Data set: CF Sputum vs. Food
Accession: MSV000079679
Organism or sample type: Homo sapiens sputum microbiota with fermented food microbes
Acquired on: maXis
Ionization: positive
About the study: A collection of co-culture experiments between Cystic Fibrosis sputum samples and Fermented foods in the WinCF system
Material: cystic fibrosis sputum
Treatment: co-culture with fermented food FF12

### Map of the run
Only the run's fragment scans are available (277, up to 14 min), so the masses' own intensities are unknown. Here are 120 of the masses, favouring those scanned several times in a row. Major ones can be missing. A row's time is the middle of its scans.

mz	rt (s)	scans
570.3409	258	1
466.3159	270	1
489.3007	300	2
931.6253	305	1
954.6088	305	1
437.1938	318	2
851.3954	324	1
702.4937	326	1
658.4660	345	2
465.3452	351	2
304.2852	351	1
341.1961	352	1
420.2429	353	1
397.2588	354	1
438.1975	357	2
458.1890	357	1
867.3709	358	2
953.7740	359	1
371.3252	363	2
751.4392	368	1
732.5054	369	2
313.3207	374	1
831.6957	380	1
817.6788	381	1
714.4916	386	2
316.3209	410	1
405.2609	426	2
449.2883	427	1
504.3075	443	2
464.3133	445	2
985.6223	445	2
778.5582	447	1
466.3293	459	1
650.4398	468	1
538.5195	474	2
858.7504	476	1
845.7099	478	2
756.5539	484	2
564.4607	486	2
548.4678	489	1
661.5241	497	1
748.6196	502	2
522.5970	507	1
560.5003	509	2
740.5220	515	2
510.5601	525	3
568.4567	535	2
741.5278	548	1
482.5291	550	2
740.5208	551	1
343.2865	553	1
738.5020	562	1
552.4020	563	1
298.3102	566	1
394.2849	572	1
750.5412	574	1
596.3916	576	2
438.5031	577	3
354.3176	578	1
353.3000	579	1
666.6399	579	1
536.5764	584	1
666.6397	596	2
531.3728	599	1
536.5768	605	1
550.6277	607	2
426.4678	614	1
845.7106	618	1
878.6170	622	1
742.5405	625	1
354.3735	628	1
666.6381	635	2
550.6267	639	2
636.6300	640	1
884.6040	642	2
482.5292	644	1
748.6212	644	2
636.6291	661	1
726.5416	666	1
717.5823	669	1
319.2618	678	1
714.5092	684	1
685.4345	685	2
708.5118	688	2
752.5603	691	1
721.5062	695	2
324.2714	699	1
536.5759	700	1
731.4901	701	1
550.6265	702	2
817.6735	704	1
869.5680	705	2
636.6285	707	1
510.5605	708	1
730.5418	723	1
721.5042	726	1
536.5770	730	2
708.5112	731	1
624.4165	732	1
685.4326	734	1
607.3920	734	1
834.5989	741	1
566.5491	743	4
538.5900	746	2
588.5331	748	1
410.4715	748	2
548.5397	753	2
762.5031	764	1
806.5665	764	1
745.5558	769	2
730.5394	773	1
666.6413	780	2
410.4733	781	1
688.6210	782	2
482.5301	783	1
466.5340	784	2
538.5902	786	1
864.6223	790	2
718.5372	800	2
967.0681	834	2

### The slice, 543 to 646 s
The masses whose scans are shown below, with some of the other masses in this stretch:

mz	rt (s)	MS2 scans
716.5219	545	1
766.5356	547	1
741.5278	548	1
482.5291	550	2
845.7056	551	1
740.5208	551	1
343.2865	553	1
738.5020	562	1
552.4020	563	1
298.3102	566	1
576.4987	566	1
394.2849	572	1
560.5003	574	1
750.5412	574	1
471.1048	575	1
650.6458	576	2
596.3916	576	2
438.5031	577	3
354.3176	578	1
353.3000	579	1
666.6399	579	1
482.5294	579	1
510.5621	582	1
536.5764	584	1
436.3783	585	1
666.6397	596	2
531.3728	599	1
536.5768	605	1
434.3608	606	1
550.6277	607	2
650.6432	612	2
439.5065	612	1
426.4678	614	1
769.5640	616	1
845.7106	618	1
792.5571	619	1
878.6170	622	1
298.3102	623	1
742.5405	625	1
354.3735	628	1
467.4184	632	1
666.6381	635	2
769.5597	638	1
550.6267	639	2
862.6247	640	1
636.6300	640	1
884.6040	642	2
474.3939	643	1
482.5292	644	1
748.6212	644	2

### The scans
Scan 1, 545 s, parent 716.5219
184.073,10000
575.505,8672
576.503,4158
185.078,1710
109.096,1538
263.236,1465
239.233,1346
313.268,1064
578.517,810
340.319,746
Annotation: Ion formula C39H75NO8P+; adduct and structure open. Class: Glycerophospholipids.
Peak formulas, by exact mass:
- m/z 263.236 C18H31O+
- m/z 575.505 C37H67O4+
- m/z 578.517 C36H68NO4+

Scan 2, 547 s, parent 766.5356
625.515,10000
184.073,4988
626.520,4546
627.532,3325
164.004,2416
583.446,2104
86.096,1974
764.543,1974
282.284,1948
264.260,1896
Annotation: Tentative composition C43H77NO8P+.

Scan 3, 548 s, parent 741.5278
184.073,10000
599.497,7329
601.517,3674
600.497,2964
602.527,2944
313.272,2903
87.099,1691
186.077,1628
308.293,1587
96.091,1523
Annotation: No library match. No confident formula.

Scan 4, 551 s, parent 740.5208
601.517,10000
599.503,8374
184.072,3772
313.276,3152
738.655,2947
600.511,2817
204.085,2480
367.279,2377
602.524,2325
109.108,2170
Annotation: Precursor ion composition C41H75NO8P+; no structure assigned.
Peak formulas, by exact mass:
- m/z 313.276 C22H35N+•
- m/z 599.503 C39H67O4+
- m/z 600.511 C35H71NO4P+

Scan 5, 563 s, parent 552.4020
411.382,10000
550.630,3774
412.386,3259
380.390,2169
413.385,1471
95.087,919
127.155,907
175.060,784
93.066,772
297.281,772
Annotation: Ion formula C28H59NO7P+; adduct and structure open.
Peak formulas, by exact mass:
- m/z 297.281 C19H37O2+
- m/z 380.390 C25H50NO+
- m/z 411.382 C26H51O3+

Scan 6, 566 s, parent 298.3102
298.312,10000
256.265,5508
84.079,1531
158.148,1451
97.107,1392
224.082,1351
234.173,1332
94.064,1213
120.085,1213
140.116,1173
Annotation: Ion formula C19H40NO+; adduct and structure open. Some main peaks are unassigned, so the spectrum may be mixed.

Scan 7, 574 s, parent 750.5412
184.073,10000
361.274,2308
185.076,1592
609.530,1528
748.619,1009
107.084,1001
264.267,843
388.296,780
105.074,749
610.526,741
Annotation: Tentative composition C43H77NO7P+.
Peak formulas, by exact mass:
- m/z 361.274 C23H37O3+

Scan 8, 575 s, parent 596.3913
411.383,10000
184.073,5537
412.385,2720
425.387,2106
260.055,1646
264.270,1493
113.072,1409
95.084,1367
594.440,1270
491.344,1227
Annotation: Tentative composition C29H59NO9P+. Class: Glycerophospholipids.
Peak formulas, by exact mass:
- m/z 264.270 C18H34N+
- m/z 411.383 C26H51O3+

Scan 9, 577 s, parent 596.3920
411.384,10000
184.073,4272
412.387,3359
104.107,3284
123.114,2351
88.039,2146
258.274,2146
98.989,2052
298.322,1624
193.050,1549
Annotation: Tentative composition C29H59NO9P+.

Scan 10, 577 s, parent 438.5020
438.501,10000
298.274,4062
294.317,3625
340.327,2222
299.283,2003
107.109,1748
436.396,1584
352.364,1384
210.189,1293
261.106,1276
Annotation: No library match. No confident formula.

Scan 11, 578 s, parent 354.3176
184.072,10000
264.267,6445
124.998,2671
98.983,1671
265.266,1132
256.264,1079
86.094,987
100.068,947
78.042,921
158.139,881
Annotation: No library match. No confident formula.

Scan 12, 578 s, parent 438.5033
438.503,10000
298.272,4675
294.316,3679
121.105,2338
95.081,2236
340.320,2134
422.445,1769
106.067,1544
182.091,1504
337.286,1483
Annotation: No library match. No confident formula.

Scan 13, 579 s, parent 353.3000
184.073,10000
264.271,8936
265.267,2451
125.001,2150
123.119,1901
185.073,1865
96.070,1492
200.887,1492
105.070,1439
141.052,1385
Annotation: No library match. No confident formula. Fragments with one fitting formula: 105.070 C8H9+.

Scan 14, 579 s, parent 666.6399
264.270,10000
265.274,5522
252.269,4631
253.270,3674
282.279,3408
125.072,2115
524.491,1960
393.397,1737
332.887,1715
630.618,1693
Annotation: Likely the lipid Cer 42:1;O3 (C42H83NO4, [M+H]+).

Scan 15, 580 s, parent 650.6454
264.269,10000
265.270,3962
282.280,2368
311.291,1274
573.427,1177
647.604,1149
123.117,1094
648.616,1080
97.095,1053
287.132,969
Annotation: [M+H]+ of Cer 18:1;O2/24:0, C42H83NO3 (rule-based lipid annotation).
Peak formulas, by exact mass:
- m/z 123.117 C9H15+
- m/z 264.269 C18H34N+
- m/z 282.280 C18H36NO+

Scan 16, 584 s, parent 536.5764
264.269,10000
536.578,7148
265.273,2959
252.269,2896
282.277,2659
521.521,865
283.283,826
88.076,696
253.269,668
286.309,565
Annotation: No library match. Ranked ion formulas (unconfirmed): C36H74NO+ 0.22. Fragments with one fitting formula: 88.076 C4H10NO+.

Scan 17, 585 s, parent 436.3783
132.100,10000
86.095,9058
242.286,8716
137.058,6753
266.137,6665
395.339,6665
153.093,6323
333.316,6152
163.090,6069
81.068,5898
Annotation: Tentative composition C27H50NO3+. Some main peaks are unassigned, so the spectrum may be mixed.

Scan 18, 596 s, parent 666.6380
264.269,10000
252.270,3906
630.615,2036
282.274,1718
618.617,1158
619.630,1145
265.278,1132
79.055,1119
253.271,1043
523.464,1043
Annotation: Likely formula C42H83NO4 ([M+H]+, ion C42H84NO4+).
Peak formulas, by exact mass:
- m/z 79.055 C6H7+
- m/z 252.270 C17H34N+
- m/z 264.269 C18H34N+
- m/z 618.617 C41H80NO2+ (CH4O2 lost)

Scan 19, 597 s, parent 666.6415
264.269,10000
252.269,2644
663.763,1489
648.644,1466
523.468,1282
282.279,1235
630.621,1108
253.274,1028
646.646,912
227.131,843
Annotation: Likely the lipid Cer 42:1;O3 (C42H83NO4, [M+H]+).
Peak formulas, by exact mass:
- m/z 252.269 C17H34N+
- m/z 264.269 C18H34N+
- m/z 282.279 C18H36NO+
- m/z 630.621 C42H80NO2+ (2 H2O lost)

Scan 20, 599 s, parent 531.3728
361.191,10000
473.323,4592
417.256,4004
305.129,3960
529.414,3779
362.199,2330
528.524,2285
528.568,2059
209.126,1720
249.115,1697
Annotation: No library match. No confident formula.

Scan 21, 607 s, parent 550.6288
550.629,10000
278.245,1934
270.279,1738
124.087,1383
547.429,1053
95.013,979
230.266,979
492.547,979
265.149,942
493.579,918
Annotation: Tentative composition C38H80N+.

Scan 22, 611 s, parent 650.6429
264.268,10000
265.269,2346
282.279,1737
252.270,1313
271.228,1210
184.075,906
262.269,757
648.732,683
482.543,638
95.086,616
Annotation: [M+H]+ of Cer 18:1;O2/24:0, C42H83NO3 (rule-based lipid annotation). Double-bond positions are not determined.
Peak formulas, by exact mass:
- m/z 95.086 C7H11+
- m/z 252.270 C17H34N+
- m/z 264.268 C18H34N+
- m/z 271.228 C16H31O3+
- m/z 282.279 C18H36NO+

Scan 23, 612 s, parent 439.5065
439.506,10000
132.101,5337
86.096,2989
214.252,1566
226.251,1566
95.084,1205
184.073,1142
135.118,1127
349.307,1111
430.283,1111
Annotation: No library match. No confident formula. Fragments with one fitting formula: 135.118 C10H15+, 86.096 C5H12N+.

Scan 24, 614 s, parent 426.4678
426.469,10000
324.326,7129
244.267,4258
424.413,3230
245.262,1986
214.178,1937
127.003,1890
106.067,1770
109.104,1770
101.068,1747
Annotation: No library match. No confident formula. Fragments with one fitting formula: 127.003 C5H3O4+.

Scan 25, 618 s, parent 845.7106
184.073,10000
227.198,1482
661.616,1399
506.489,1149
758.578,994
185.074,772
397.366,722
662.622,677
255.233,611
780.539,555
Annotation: Tentative composition C48H98N2O7P+. Class: Glycerophospholipids.
Peak formulas, by exact mass:
- m/z 255.233 C16H31O2+
- m/z 397.366 C25H49O3+

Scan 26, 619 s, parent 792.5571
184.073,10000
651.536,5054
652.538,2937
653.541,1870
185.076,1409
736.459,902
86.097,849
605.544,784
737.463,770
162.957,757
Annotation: Ion formula C45H79NO8P+; adduct and structure open.
Peak formulas, by exact mass:
- m/z 86.097 C5H12N+
- m/z 651.536 C43H71O4+

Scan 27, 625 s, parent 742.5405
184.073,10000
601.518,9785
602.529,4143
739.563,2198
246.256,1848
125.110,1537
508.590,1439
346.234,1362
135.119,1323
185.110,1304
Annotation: Ion formula C41H77NO8P+; adduct and structure open.

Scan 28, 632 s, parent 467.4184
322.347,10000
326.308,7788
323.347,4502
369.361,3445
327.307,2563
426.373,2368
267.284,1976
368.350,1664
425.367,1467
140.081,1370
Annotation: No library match. No confident formula.

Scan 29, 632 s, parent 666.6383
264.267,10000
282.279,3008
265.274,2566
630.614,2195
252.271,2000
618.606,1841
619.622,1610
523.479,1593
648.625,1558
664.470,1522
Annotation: Tentative composition C42H84NO4+.

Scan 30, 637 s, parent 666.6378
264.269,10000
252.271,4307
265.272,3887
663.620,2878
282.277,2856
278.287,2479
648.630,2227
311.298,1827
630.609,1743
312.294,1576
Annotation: Likely the lipid Cer 42:1;O3 (C42H83NO4, [M+H]+).

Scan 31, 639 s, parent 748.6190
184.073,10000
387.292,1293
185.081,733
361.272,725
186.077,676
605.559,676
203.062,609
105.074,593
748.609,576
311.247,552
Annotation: [M+H]+ of PC O-34:0, C42H86NO7P (rule-based lipid annotation).
Peak formulas, by exact mass:
- m/z 185.081 C9H13O4+
- m/z 387.292 C25H39O3+

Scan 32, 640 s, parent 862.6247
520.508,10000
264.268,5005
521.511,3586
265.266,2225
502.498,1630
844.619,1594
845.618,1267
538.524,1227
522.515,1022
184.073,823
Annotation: Tentatively the lipid Hex2Cer 34:1;O2 (C46H87NO13, [M+H]+).
Peak formulas, by exact mass:
- m/z 264.268 C18H34N+
- m/z 502.498 C34H64NO+
- m/z 520.508 C34H66NO2+
- m/z 844.619 C46H86NO12+ (H2O lost)

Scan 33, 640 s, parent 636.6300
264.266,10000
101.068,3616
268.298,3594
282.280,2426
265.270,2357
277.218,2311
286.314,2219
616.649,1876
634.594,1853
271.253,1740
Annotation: Tentative composition C41H82NO3+. Some main peaks are unassigned, so the spectrum may be mixed.

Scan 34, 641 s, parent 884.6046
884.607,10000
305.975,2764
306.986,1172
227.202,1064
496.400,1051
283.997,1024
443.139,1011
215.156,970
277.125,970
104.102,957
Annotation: Elutes with scan 32, and the two masses fit one molecule, C46H87NO13, as [M+H]+ there and [M+Na]+ here. That would make the ion C46H87NNaO13+.

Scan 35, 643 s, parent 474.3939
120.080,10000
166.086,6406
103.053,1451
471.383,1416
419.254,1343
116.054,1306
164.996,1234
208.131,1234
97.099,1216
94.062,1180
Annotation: Ion formula C30H52NO3+; adduct and structure open.

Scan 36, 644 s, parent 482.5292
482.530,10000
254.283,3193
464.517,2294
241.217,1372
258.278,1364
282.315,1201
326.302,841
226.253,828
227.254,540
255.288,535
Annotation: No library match. No confident formula.

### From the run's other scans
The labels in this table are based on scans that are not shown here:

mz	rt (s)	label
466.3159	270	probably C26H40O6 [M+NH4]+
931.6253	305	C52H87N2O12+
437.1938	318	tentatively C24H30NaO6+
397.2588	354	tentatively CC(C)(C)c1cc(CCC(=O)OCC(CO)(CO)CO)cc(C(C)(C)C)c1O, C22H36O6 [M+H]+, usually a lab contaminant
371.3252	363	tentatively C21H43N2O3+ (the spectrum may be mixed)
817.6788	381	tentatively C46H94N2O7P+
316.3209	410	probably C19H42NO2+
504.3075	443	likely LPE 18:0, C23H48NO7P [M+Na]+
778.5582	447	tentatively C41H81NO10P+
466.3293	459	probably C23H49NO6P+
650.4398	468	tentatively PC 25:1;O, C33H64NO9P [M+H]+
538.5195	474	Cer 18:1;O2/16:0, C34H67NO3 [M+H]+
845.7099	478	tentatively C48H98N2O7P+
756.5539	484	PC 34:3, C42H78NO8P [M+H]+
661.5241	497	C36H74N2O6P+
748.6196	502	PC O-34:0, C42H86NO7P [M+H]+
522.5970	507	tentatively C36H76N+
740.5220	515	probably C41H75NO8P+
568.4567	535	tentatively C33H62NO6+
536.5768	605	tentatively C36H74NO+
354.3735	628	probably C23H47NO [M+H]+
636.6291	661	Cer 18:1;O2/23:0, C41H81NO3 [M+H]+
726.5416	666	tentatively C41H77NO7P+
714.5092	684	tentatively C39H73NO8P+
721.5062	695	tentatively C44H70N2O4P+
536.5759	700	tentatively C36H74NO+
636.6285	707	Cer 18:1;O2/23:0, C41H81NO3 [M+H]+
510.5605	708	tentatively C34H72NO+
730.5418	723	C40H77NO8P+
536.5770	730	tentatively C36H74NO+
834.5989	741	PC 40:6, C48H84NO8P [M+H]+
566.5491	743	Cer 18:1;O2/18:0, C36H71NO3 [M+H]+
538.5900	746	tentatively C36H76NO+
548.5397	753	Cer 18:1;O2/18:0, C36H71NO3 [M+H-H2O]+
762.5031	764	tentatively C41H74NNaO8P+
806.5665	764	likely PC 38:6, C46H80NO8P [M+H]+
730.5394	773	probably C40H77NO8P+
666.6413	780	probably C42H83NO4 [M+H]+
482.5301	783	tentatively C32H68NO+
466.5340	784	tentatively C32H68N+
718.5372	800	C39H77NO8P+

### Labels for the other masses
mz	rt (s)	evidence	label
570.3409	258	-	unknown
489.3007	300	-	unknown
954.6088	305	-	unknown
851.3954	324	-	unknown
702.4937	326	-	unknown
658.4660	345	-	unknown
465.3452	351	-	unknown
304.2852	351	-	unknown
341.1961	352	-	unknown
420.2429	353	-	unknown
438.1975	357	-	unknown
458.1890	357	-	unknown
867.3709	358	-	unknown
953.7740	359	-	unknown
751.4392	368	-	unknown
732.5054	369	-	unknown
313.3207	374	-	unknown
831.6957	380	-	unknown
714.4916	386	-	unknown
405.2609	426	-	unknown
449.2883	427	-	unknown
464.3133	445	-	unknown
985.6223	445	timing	probably [2M+Na]+ of the molecule that gives 504.3075 (likely LPE 18:0)
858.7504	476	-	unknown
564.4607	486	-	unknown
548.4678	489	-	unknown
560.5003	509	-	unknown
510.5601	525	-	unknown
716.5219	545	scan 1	C39H75NO8P+
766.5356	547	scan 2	tentatively C43H77NO8P+
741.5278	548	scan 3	unknown
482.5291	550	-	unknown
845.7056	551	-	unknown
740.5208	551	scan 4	C41H75NO8P+
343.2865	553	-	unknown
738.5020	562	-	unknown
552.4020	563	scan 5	C28H59NO7P+
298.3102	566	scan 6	probably C19H40NO+ (the spectrum may be mixed)
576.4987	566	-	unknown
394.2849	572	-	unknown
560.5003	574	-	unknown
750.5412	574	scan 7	tentatively C43H77NO7P+
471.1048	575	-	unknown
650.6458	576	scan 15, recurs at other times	Cer 18:1;O2/24:0, C42H83NO3 [M+H]+ (perhaps background, or a peak's tail)
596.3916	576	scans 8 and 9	tentatively C29H59NO9P+
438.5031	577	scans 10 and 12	unknown
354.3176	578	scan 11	unknown
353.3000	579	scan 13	unknown
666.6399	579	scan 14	likely Cer 42:1;O3, C42H83NO4 [M+H]+
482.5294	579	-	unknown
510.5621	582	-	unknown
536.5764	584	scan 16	unknown
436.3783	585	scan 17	tentatively C27H50NO3+ (the spectrum may be mixed)
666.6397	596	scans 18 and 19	likely Cer 42:1;O3, C42H83NO4 [M+H]+
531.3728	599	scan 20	unknown
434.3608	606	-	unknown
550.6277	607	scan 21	tentatively C38H80N+
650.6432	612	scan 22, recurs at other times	Cer 18:1;O2/24:0, C42H83NO3 [M+H]+ (perhaps background, or a peak's tail)
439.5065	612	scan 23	unknown
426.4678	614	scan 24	unknown
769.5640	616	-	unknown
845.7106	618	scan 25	tentatively C48H98N2O7P+
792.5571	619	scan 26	C45H79NO8P+
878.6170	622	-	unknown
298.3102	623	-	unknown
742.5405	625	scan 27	probably C41H77NO8P+
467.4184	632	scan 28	unknown
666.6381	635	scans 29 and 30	likely Cer 42:1;O3, C42H83NO4 [M+H]+
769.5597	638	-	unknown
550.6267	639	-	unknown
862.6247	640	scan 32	tentatively Hex2Cer 34:1;O2, C46H87NO13 [M+H]+
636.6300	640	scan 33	tentatively C41H82NO3+ (the spectrum may be mixed)
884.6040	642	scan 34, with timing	probably [M+Na]+ of the molecule that gives 862.6247 (tentatively Hex2Cer 34:1;O2)
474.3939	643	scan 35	probably C30H52NO3+
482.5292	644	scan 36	unknown
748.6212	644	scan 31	PC O-34:0, C42H86NO7P [M+H]+
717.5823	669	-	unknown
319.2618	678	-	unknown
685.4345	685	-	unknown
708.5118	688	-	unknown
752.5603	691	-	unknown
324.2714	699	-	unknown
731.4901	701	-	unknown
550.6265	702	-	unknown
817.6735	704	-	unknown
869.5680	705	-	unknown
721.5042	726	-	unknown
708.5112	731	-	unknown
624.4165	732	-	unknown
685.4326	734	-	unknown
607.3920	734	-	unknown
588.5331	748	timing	probably [M+Na]+ of the molecule that gives 566.5491 (Cer 18:1;O2/18:0)
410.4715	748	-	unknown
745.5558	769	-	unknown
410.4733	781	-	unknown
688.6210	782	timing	probably [M+Na]+ of the molecule that gives 666.6413 (C42H83NO4)
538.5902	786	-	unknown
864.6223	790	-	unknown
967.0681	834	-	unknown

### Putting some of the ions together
- At 443 s, 2 masses probably come from one molecule, likely LPE 18:0 (C23H48NO7P): 504.3075 [M+Na]+ and 985.6223 [2M+Na]+.
- At 640 s, 2 masses probably come from one molecule, tentatively Hex2Cer 34:1;O2 (C46H87NO13): 862.6247 [M+H]+ and 884.6040 [M+Na]+.
- At 743 s, 2 masses probably come from one molecule, Cer 18:1;O2/18:0 (C36H71NO3): 566.5491 [M+H]+ and 588.5331 [M+Na]+.
- At 780 s, 2 masses probably come from one molecule, C42H83NO4: 666.6413 [M+H]+ and 688.6210 [M+Na]+.